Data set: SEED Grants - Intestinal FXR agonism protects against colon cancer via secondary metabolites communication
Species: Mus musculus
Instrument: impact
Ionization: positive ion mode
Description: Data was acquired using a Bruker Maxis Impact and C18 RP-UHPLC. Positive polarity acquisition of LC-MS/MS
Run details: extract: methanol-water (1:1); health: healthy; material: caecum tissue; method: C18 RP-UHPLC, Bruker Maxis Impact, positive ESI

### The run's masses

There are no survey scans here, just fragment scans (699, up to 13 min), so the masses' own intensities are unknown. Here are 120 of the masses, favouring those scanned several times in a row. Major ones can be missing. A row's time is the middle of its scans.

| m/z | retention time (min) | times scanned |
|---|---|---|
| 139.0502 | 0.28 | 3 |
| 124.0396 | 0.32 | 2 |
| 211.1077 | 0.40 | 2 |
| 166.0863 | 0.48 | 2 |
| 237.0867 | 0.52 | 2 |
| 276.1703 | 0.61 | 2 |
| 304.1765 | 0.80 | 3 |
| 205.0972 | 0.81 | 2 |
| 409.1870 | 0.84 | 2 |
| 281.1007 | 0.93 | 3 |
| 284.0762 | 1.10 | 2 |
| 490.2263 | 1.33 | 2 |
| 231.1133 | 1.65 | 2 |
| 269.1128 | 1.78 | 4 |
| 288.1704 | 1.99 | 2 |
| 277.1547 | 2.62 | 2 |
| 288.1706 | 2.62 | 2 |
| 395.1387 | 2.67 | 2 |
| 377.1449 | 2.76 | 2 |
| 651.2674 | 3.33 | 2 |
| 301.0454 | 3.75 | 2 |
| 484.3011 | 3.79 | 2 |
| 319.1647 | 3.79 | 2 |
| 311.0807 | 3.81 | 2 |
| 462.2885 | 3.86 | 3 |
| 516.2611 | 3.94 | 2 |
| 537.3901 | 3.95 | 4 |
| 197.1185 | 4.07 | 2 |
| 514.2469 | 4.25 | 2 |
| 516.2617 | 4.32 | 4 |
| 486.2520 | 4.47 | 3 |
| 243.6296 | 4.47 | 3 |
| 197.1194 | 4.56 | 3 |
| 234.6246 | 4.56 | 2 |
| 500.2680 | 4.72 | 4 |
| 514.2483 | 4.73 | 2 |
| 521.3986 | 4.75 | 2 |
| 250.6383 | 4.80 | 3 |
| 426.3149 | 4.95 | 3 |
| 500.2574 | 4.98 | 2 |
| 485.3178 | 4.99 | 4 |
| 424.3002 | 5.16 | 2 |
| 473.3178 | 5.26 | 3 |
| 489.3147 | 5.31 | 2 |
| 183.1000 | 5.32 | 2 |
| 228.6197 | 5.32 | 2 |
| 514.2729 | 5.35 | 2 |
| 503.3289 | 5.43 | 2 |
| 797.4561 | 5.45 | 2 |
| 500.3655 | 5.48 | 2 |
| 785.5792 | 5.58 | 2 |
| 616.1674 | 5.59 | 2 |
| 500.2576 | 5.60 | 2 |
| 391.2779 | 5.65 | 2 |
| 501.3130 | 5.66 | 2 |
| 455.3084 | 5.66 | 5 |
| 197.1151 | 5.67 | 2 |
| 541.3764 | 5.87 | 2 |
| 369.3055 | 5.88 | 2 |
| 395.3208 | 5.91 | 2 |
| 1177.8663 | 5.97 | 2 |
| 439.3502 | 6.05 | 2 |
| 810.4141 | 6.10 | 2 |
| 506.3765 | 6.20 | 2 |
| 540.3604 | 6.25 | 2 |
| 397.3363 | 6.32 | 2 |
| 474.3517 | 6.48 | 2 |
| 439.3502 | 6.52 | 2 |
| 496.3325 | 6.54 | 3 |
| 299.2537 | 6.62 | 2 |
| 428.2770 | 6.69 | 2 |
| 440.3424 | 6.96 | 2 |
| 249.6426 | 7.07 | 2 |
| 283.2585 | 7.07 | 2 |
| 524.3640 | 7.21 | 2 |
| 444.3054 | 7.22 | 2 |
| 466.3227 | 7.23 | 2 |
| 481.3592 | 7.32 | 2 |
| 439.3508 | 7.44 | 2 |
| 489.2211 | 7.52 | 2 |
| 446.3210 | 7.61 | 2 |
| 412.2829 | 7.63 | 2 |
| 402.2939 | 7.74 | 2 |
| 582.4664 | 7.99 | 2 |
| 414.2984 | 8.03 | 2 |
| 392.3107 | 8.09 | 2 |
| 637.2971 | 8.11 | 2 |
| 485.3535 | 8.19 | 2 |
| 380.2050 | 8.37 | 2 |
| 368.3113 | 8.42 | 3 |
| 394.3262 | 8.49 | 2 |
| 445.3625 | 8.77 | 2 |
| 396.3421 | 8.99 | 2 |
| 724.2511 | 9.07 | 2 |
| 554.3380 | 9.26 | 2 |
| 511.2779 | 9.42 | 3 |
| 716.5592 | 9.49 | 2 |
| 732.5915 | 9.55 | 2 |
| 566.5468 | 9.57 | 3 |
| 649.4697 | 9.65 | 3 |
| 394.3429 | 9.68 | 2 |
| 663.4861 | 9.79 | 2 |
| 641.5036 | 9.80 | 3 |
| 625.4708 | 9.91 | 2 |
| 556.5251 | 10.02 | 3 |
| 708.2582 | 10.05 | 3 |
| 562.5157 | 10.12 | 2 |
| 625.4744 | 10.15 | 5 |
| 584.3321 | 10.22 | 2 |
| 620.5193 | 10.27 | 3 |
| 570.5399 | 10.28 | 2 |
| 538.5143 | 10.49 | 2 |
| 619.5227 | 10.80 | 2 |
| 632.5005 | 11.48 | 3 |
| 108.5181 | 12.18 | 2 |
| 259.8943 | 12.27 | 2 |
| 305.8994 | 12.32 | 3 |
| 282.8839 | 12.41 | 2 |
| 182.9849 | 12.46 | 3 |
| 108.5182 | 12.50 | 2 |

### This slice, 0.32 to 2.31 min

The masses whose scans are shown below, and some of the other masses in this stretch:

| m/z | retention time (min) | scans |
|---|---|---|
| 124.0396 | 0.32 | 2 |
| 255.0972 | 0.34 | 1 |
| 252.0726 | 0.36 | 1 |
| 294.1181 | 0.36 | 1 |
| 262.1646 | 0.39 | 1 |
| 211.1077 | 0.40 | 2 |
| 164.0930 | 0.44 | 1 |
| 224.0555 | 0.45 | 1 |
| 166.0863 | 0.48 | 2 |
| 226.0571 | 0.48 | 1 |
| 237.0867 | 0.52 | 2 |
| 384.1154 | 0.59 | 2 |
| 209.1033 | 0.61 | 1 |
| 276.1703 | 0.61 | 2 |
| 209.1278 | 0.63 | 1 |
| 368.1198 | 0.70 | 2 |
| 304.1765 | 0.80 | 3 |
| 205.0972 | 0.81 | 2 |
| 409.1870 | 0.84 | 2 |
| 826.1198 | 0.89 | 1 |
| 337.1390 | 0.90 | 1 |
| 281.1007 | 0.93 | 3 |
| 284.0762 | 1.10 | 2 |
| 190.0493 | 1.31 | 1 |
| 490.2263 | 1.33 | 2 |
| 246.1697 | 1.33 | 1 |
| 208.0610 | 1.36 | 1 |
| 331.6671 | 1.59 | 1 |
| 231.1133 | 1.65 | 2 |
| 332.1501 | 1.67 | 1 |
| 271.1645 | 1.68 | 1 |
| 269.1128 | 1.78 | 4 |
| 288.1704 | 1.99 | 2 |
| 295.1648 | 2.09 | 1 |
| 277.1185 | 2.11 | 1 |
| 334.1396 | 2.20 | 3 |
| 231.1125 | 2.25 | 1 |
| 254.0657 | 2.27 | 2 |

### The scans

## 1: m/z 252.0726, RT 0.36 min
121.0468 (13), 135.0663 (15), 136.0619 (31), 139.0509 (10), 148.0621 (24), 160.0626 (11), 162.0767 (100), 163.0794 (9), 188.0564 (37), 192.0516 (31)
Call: Tentatively 2-(9H-purin-6-ylamino)butanedioic acid, O=C(O)CC(Nc1ncnc2[nH]cnc12)C(=O)O (C9H9N5O4, [M+H]+). Estimated probability 0.68. Likely class: Carboxylic acids and derivatives.
Peaks:
135.0663: C6H7N4+
139.0509: C6H7N2O2+
160.0626: C7H6N5+ (loss of C2H4O4)
162.0767: C7H8N5+ (loss of C2H2O4)
188.0564: C8H6N5O+ (loss of CH2O2 + H2O)
192.0516: C7H6N5O2+ (loss of C2H4O2)
Ranked candidates for C9H9N5O4 [M+H]+:
2-(9H-purin-6-ylamino)butanedioic acid, O=C(O)CC(Nc1ncnc2[nH]cnc12)C(=O)O (0.68)
something else (0.32)

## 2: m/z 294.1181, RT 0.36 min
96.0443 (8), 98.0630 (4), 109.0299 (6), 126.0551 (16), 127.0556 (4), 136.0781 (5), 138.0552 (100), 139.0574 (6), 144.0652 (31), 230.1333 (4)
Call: C11H20NO8+; most likely C11H19NO8 as [M+H]+. No structure assigned. Estimated probability 0.96. Likely class: Organooxygen compounds.
Peaks:
96.0443: C5H6NO+
109.0299: C6H5O2+
126.0551: C6H8NO2+
138.0552: C7H8NO2+
144.0652: C6H10NO3+
Ranked candidates for C11H19NO8 [M+H]+:
N-Acetylmuramic Acid, CC(=O)NC1C(O)OC(CO)C(O)C1OC(C)C(=O)O (0.49)
something else (0.51)

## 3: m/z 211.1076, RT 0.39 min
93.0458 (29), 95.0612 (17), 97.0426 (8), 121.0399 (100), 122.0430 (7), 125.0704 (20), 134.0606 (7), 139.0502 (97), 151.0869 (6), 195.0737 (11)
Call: C10H15N2O3+; most likely C10H14N2O3 as [M+H]+. No structure assigned. Estimated probability 0.96.
Peaks:
93.0458: C5H5N2+
95.0612: C5H7N2+
121.0399: C6H5N2O+ (loss of C4H10O2)
125.0704: C6H9N2O+ (loss of C4H6O2)
134.0606: C8H8NO+ (loss of C2H7NO2)
139.0502: C6H7N2O2+ (loss of C4H8O)
151.0869: C8H11N2O+ (loss of C2H4O2)
Ranked candidates for C10H14N2O3 [M+H]+:
COCCCOC(=O)C=Cc1cnc[nH]1 (in silico) (0.12)
CC(O)C(C)OC(=O)C=Cc1cnc[nH]1 (in silico) (0.03)
something else (0.85)

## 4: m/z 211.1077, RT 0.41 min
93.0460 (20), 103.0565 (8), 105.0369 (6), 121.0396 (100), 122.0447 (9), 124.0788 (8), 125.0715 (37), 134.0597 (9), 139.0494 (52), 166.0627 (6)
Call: C10H15N2O3+; most likely C10H14N2O3 as [M+H]+. No structure assigned. Estimated probability 0.92.
Peaks:
93.0460: C5H5N2+
121.0396: C6H5N2O+ (loss of C4H10O2)
125.0715: C6H9N2O+ (loss of C4H6O2)
134.0597: C8H8NO+ (loss of C2H7NO2)
139.0494: C6H7N2O2+ (loss of C4H8O)
Ranked candidates for C10H14N2O3 [M+H]+:
COCCCOC(=O)C=Cc1cnc[nH]1 (in silico) (0.12)
CC(O)C(C)OC(=O)C=Cc1cnc[nH]1 (in silico) (0.03)
something else (0.85)

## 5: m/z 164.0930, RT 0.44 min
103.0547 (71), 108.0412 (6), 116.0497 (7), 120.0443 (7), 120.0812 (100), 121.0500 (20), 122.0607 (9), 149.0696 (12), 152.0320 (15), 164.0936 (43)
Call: Composition C7H10N5+; not identified further. This scan alone may not settle the call. Some main peaks are unassigned, so the spectrum may be mixed.

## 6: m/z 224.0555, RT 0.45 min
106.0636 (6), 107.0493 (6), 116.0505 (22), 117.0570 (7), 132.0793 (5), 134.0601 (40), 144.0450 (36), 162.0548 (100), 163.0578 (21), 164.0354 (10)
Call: Ion formula probably C10H10NO5+. This spectrum alone may not be enough to confirm it. Estimated probability 0.69.
Peaks:
107.0493: C7H7O+
116.0505: C8H6N+
134.0601: C8H8NO+ (loss of C2H2O4)
144.0450: C9H6NO+ (loss of CH4O4)
162.0548: C9H8NO2+ (loss of CH2O3)
164.0354: C8H6NO3+ (loss of C2H4O2)
Ranked candidates for C10H9NO5 [M+H]+:
2,3-dihydro-3,5-dihydroxy-2-oxo-3-indoleacetic acid, O=C(O)CC1(O)C(=O)Nc2ccc(O)cc21 (0.28)
something else (0.72)

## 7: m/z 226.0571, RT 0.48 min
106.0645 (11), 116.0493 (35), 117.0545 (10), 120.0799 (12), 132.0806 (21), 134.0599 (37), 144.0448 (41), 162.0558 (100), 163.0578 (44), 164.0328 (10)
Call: Not annotated.

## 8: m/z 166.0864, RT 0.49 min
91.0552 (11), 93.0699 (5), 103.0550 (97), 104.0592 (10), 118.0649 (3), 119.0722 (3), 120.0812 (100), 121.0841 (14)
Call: [M+H]+ of Phenylalanine (C9H11NO2); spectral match. NC(Cc1ccccc1)C(=O)O. Belongs to Carboxylic acids and derivatives.
Peaks:
91.0552: C7H7+ benzyl/tropylium
93.0699: C7H9+ (piece *Cc1ccccc1)
103.0550: C8H7+ (loss of CH5NO2)
120.0812: C8H10N+ phenylalanine immonium

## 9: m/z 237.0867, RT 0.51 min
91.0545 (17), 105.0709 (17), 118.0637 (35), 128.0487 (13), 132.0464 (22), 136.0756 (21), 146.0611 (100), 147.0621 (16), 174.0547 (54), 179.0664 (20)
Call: Likely Formylkynurenine, NC(CC(=O)c1ccccc1NC=O)C(=O)O or a close isomer (C11H12N2O4, [M+H]+). Estimated probability 0.83.
Peaks:
91.0545: C7H7+
105.0709: C8H9+
128.0487: C9H6N+
136.0756: C8H10NO+
146.0611: C9H8NO+ (loss of C2H5NO3)
174.0547: C10H8NO2+ (loss of CH5NO2)
Ranked candidates:
Formylkynurenine, NC(CC(=O)c1ccccc1NC=O)C(=O)O as [M+H]+ (0.48)
4-(2-aminophenyl)-2-formamido-4-oxobutanoic acid, Nc1ccccc1C(=O)CC(NC=O)C(=O)O as [M+H]+ (0.05)
3-(5-hydroxy-1H-indol-3-yl)-2-oxopropanoic acid, O=C(O)C(=O)Cc1c[nH]c2ccc(O)cc12 as [M+NH4]+ (0.04)
3-(3-hydroxy-2-oxo-2,3-dihydro-1H-indol-3-yl)-alanine, NC(CC1(O)C(=O)Nc2ccccc21)C(=O)O as [M+H]+ (0.03)
something else (0.40)

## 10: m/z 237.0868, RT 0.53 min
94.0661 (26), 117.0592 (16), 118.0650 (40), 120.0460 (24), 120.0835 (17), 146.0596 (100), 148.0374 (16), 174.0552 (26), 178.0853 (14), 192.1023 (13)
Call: Composition C11H13N2O4+; not identified further. Estimated probability 0.99.
Peaks:
94.0661: C6H8N+
118.0650: C8H8N+
146.0596: C9H8NO+ (loss of C2H5NO3)
174.0552: C10H8NO2+ (loss of CH5NO2)
178.0853: C10H12NO2+ (loss of CHNO2)
Ranked candidates for C11H12N2O4 [M+H]+:
Formylkynurenine, NC(CC(=O)c1ccccc1NC=O)C(=O)O (0.28)
4-(2-aminophenyl)-2-formamido-4-oxobutanoic acid, Nc1ccccc1C(=O)CC(NC=O)C(=O)O (0.16)
something else (0.56)

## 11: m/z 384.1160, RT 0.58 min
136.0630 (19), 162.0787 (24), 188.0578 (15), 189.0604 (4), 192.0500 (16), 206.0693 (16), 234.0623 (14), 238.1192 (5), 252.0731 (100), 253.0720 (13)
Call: Formula C14H17N5O8, ion [M+H]+. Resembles S-N6-succinyladenosine (n1cn(C2OC(CO)C(O)C2O)c2ncnc(NC(CC(=O)O)C(=O)O)c12) but not peak for peak; possibly an isomer. Class: Nucleosides, nucleotides, and analogues > Purine nucleosides.
Peaks:
136.0630: C5H6N5+
162.0787: C7H8N5+
188.0578: C8H6N5O+
192.0500: C6H10NO6+
252.0731: C9H10N5O4+

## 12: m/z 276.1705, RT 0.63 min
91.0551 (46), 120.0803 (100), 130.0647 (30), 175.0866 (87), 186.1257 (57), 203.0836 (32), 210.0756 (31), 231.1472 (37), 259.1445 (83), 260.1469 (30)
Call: Ion formula probably C15H22N3O2+. This scan alone may not settle the call. Estimated probability 0.77.
Peaks:
91.0551: C7H7+
120.0803: C8H10N+
130.0647: C9H8N+
175.0866: C10H11N2O+
259.1445: C15H19N2O2+ (loss of NH3)

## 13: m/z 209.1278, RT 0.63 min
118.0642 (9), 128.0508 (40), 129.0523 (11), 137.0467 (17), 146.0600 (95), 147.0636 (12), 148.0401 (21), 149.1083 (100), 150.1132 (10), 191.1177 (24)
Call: Composition C11H17N2O2+; not identified further. Estimated probability 0.99.
Peaks:
118.0642: C8H8N+ (loss of C3H9NO2)
128.0508: C9H6N+
146.0600: C9H8NO+
149.1083: C9H13N2+ (loss of C2H4O2)
191.1177: C11H15N2O+ (loss of H2O)

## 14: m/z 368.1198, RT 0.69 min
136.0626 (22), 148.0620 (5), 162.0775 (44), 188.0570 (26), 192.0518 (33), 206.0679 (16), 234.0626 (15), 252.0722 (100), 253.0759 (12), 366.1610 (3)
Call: C14H18N5O7+; most likely C14H17N5O7 as [M+H]+. No structure assigned. Estimated probability 0.98. Likely class: Purine nucleosides.
Peaks:
136.0626: C5H6N5+
188.0570: C8H6N5O+
206.0679: C8H8N5O2+
252.0722: C9H10N5O4+
Ranked candidates for C14H17N5O7 [M+H]+:
O=C(O)CC(Nc1ncnc2c1ncn2C1CC(O)C(CO)O1)C(=O)O (in silico) (0.22)
something else (0.78)

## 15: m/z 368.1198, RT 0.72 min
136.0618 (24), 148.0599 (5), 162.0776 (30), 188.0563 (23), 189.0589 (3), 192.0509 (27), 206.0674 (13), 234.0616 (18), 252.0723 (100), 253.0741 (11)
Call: C14H18N5O7+; most likely C14H17N5O7 as [M+H]+. No structure assigned. Estimated probability 0.98. Likely class: Purine nucleosides.
Peaks:
148.0599: C5H10NO4+
206.0674: C8H8N5O2+
252.0723: C9H10N5O4+
Ranked candidates for C14H17N5O7 [M+H]+:
O=C(O)CC(Nc1ncnc2c1ncn2C1CC(O)C(CO)O1)C(=O)O (in silico) (0.21)
something else (0.79)

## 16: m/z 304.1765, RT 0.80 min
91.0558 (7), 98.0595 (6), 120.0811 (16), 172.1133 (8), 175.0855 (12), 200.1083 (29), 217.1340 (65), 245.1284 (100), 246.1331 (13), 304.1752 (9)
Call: Likely N=C(N)NCCCC1NC(=O)C(Cc2ccccc2)NC1=O or a close isomer (C15H21N5O2, [M+H]+). Estimated probability 0.77. Likely class: Carboxylic acids and derivatives.
Peaks:
98.0595: C5H8NO+
120.0811: C8H10N+
172.1133: C12H14N+
200.1083: C13H14NO+
217.1340: C13H17N2O+ (loss of C2H5N3O)
245.1284: C14H17N2O2+ (loss of CH5N3)
304.1752: C15H22N5O2+ (precursor)

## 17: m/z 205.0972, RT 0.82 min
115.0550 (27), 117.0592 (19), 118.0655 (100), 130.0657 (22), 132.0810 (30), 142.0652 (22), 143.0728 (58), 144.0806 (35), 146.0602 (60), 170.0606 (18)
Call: [M+H]+, C11H12N2O2, NC(Cc1c[nH]c2ccccc12)C(=O)O, Tryptophan [level 2]. Belongs to Organoheterocyclic compounds / Indoles and derivatives.
Peaks:
115.0550: C9H7+ (loss of C2H6N2O2)
118.0655: C8H8N+ (piece *c1c[nH]c2ccccc12)
130.0657: C9H8N+ indolylmethyl (quinolinium)
132.0810: C9H10N+ (piece *Cc1c[nH]c2ccccc12)
142.0652: C10H8N+ (loss of CH5NO2)
144.0806: C10H10N+ (loss of CH3NO2)
146.0602: C9H8NO+ (loss of C2H5NO)
170.0606: C11H8NO+ (loss of H2O + NH3)

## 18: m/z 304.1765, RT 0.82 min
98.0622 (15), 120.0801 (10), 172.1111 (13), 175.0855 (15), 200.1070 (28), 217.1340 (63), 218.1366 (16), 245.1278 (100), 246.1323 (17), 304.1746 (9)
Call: Likely N=C(N)NCCCC1NC(=O)C(Cc2ccccc2)NC1=O or a close isomer (C15H21N5O2, [M+H]+). Estimated probability 0.78. Likely class: Carboxylic acids and derivatives.
Peaks:
120.0801: C8H10N+
172.1111: C12H14N+
200.1070: C13H14NO+
217.1340: C13H17N2O+ (loss of C2H5N3O)
304.1746: C15H22N5O2+ (precursor)

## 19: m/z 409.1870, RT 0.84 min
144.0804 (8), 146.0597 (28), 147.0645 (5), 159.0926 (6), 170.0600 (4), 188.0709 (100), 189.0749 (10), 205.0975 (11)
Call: Composition C22H25N4O4+; not identified further. Estimated probability 0.99. Likely class: Indoles and derivatives.
Peaks:
144.0804: C10H10N+
146.0597: C9H8NO+
159.0926: C10H11N2+
188.0709: C11H10NO2+
205.0975: C11H13N2O2+

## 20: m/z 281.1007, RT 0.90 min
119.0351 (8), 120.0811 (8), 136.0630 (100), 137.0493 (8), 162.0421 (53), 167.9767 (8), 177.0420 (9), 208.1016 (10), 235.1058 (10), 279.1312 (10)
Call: C10H13N6O4+; most likely C10H12N6O4 as [M+H]+. No structure assigned. This scan alone may not settle the call. Estimated probability 0.87.
Peaks:
136.0630: C5H6N5+
162.0421: C6H4N5O+
177.0420: C7H5N4O2+
Ranked candidates for C10H12N6O4 [M+H]+:
3-hydroxy-2-(7H-purin-6-ylcarbamoylamino)butanoic acid, CC(O)C(NC(=O)Nc1ncnc2nc[nH]c12)C(=O)O (0.19)
5-(6-aminopurin-9-yl)-3,4-dihydroxyoxolane-2-carboxamide, NC(=O)C1OC(n2cnc3c(N)ncnc32)C(O)C1O (0.05)
something else (0.76)

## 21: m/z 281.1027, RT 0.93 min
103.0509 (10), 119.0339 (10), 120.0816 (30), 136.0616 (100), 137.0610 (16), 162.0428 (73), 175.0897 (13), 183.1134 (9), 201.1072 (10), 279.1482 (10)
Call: Small ions: 120.0816 C8H10N+. Commonly read as 120.0816 (phenylalanine immonium), though other structures fit.

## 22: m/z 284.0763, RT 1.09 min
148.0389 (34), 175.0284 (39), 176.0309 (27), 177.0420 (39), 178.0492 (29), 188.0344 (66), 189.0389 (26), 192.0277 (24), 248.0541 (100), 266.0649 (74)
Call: C12H14NO7+; most likely C12H13NO7 as [M+H]+. No structure assigned. Estimated probability 0.90.
Peaks:
148.0389: C8H6NO2+
178.0492: C9H8NO3+
188.0344: C10H6NO3+
248.0541: C12H10NO5+ (loss of 2 H2O)
266.0649: C12H12NO6+ (loss of H2O)

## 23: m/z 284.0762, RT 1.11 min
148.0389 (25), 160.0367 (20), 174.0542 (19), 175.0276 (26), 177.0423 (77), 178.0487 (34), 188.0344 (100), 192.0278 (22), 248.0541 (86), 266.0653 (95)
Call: C12H14NO7+; most likely C12H13NO7 as [M+H]+. No structure assigned. Estimated probability 0.79.
Peaks:
148.0389: C8H6NO2+
174.0542: C10H8NO2+
188.0344: C10H6NO3+
248.0541: C12H10NO5+ (loss of 2 H2O)
266.0653: C12H12NO6+ (loss of H2O)

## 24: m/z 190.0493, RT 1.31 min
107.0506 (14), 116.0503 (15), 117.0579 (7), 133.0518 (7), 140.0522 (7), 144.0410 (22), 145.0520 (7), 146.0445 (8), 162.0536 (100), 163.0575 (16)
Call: Composition C10H8NO3+; not identified further. This scan alone may not settle the call.

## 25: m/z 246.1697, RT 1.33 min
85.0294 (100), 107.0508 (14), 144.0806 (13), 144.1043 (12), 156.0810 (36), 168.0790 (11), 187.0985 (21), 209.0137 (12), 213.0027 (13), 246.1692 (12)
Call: Composition C12H24NO4+; not identified further. Estimated probability 0.94.
Peaks:
85.0294: C4H5O2+
144.0806: C10H10N+
246.1692: C12H24NO4+ (precursor)

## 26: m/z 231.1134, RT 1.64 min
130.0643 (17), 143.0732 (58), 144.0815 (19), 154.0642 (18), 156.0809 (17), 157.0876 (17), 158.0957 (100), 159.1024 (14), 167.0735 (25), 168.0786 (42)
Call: Likely Tetrahydroharman-3-carboxylic acid, CC1NC(C(=O)O)Cc2c1[nH]c1ccccc21 or a close isomer (C13H14N2O2, [M+H]+). Estimated probability 0.82. Likely class: Harmala alkaloids.
Peaks:
130.0643: C9H8N+
144.0815: C10H10N+ (loss of C3H5NO2)
154.0642: C11H8N+ (loss of C2H7NO2)
156.0809: C11H10N+ (loss of C2H5NO2)
158.0957: C11H12N+ (loss of C2H3NO2)
Ranked candidates for C13H14N2O2 [M+H]+:
Tetrahydroharman-3-carboxylic acid, CC1NC(C(=O)O)Cc2c1[nH]c1ccccc21 (0.49)
something else (0.51)

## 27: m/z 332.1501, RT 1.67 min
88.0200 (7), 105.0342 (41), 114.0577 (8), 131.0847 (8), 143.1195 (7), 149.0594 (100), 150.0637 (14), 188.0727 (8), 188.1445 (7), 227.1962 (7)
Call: Composition C18H22NO5+; not identified further. Estimated probability 0.93.
Peaks:
105.0342: C7H5O+
131.0847: C10H11+
149.0594: C9H9O2+
188.1445: C13H18N+

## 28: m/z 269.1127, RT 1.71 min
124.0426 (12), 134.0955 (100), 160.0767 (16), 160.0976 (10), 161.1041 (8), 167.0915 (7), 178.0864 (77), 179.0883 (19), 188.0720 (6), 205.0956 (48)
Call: C12H17N2O5+; most likely C12H16N2O5 as [M+H]+. No structure assigned. Estimated probability 0.88. Likely class: Carboxylic acids and derivatives.
Peaks:
134.0955: C9H12N+
160.0767: C10H10NO+
160.0976: C7H14NO3+
178.0864: C10H12NO2+ (loss of C2H5NO3)
188.0720: C11H10NO2+
Ranked candidates for C12H16N2O5 [M+H]+:
NC(CCCCn1c(C=O)ccc1C(=O)O)C(=O)O (in silico) (0.19)
something else (0.81)

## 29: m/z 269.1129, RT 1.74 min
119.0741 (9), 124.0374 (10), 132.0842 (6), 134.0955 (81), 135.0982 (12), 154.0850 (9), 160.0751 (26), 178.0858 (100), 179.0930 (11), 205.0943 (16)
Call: C12H17N2O5+; most likely C12H16N2O5 as [M+H]+. No structure assigned. Estimated probability 0.89. Likely class: Carboxylic acids and derivatives.
Peaks:
134.0955: C9H12N+
160.0751: C10H10NO+
178.0858: C10H12NO2+ (loss of C2H5NO3)
Ranked candidates for C12H16N2O5 [M+H]+:
NC(CCCCn1c(C=O)ccc1C(=O)O)C(=O)O (in silico) (0.19)
something else (0.81)

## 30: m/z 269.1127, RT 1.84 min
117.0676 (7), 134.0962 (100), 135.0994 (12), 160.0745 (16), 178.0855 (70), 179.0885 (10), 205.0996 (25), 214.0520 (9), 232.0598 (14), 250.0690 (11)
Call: Composition C12H17N2O5+; not identified further. This scan alone may not settle the call. Estimated probability 0.94.
Peaks:
134.0962: C9H12N+
178.0855: C10H12NO2+ (loss of C2H5NO3)

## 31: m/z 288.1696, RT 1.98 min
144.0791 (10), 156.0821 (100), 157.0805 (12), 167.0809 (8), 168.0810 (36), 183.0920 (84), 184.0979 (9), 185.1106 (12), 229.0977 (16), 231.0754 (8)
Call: C16H22N3O2+; most likely C16H21N3O2 as [M+H]+. No structure assigned. This scan alone may not settle the call. Estimated probability 0.78.
Peaks:
156.0821: C11H10N+
167.0809: C8H11N2O2+
168.0810: C12H10N+
183.0920: C12H11N2+
229.0977: C13H13N2O2+ (loss of C3H9N)

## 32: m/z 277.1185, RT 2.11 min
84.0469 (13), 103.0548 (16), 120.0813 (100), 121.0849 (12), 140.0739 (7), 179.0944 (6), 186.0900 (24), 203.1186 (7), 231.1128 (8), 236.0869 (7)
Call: C14H17N2O4+; most likely C14H16N2O4 as [M+H]+. No structure assigned. Estimated probability 0.95. Likely class: Carboxylic acids and derivatives.
Peaks:
103.0548: C8H7+
120.0813: C8H10N+
203.1186: C12H15N2O+ (loss of C2H2O3)
231.1128: C13H15N2O2+ (loss of CH2O2)
Ranked candidates for C14H18N2O5 [M+H-H2O]+:
Glutamylphenylalanine, NC(CCC(=O)NC(Cc1ccccc1)C(=O)O)C(=O)O (0.11)
something else (0.89)

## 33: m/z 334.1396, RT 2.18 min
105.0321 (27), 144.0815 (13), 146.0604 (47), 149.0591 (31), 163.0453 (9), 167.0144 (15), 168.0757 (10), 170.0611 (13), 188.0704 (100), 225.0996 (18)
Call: Likely Golotimod, NC(CCC(=O)NC(Cc1c[nH]c2ccccc12)C(=O)O)C(=O)O or a close isomer (C16H19N3O5, [M+H]+). Estimated probability 0.89. Likely class: Carboxylic acids and derivatives.
Peaks:
144.0815: C10H10N+
146.0604: C9H8NO+
149.0591: C9H9O2+
170.0611: C11H8NO+
188.0704: C11H10NO2+
Ranked candidates for C16H19N3O5 [M+H]+:
Golotimod, NC(CCC(=O)NC(Cc1c[nH]c2ccccc12)C(=O)O)C(=O)O (0.26)
O=C(CCCC(=O)NC(Cc1c[nH]c2ccccc12)C(=O)O)NO (0.12)
something else (0.62)

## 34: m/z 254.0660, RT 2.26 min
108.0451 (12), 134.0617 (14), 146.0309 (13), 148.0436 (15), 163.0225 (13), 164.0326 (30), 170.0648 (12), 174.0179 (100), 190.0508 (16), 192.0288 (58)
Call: C11H12NO6+; most likely C11H11NO6 as [M+H]+. No structure assigned. Estimated probability 0.77.
Peaks:
108.0451: C6H6NO+
190.0508: C10H8NO3+ (loss of CH2O2 + H2O)
192.0288: C9H6NO4+ (loss of C2H6O2)
Ranked candidates for C11H11NO6 [M+H]+:
O=NC(C(=O)OCCO)=C(O)c1cccc(O)c1 (in silico) (0.09)
3-[3-(methoxymethoxy)-4-nitrophenyl]prop-2-enoic acid, COCOc1cc(C=CC(=O)O)ccc1[N+](=O)[O-] (0.04)
something else (0.87)

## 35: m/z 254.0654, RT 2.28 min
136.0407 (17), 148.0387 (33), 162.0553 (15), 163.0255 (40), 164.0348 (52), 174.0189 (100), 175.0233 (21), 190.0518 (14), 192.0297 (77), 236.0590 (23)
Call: C11H12NO6+; most likely C11H11NO6 as [M+H]+. No structure assigned. Estimated probability 0.82.
Peaks:
136.0407: C7H6NO2+
148.0387: C8H6NO2+
162.0553: C9H8NO2+ (loss of C2H4O4)
164.0348: C8H6NO3+ (loss of C3H6O3)
190.0518: C10H8NO3+ (loss of CH2O2 + H2O)
192.0297: C9H6NO4+ (loss of C2H6O2)

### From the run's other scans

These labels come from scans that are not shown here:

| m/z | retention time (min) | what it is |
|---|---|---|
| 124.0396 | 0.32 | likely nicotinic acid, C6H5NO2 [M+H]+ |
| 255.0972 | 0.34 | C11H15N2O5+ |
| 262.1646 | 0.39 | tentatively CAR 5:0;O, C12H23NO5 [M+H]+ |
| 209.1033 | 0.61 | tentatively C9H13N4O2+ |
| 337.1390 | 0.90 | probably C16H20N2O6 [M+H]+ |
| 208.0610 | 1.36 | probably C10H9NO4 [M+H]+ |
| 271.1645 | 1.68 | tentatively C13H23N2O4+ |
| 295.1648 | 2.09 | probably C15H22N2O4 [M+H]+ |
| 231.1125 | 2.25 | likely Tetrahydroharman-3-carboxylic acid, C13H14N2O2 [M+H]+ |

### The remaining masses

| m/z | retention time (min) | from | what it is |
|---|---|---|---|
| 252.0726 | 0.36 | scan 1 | tentatively 2-(9H-purin-6-ylamino)butanedioic acid, C9H9N5O4 [M+H]+ |
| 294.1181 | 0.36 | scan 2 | probably C11H19NO8 [M+H]+ |
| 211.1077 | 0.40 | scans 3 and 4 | probably C10H14N2O3 [M+H]+ |
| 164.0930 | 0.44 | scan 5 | probably C7H10N5+ (the spectrum may be mixed) |
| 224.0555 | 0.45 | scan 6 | tentatively C10H10NO5+ |
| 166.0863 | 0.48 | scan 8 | putatively Phenylalanine, C9H11NO2 [M+H]+ |
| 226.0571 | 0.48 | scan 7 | unknown |
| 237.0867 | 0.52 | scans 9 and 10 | likely Formylkynurenine or an isomer, C11H12N2O4 [M+H]+ |
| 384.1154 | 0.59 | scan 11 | tentatively S-N6-succinyladenosine or an isomer, C14H17N5O8 [M+H]+ |
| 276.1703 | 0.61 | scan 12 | tentatively C15H22N3O2+ |
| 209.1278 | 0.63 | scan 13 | C11H17N2O2+ |
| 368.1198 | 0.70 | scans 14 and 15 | probably C14H17N5O7 [M+H]+ |
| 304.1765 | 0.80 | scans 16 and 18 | likely N=C(N)NCCCC1NC(=O)C(Cc2ccccc2)NC1=O or an isomer, C15H21N5O2 [M+H]+ |
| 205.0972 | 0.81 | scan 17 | putatively Tryptophan, C11H12N2O2 [M+H]+ |
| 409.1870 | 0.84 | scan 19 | C22H25N4O4+ |
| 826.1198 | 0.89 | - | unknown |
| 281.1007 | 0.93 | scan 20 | probably C10H12N6O4 [M+H]+ |
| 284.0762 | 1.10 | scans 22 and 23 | probably C12H13NO7 [M+H]+ |
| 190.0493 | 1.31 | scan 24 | probably C10H8NO3+ |
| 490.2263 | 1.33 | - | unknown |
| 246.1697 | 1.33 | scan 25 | C12H24NO4+ |
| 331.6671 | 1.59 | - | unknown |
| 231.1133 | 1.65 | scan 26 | likely Tetrahydroharman-3-carboxylic acid or an isomer, C13H14N2O2 [M+H]+ |
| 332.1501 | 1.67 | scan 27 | C18H22NO5+ |
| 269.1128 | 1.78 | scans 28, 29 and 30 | probably C12H16N2O5 [M+H]+ |
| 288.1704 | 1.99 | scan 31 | probably C16H21N3O2 [M+H]+ |
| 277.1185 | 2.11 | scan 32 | probably C14H16N2O4 [M+H]+ |
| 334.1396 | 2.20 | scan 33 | likely Golotimod or an isomer, C16H19N3O5 [M+H]+ |
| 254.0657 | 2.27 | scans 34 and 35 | probably C11H11NO6 [M+H]+ |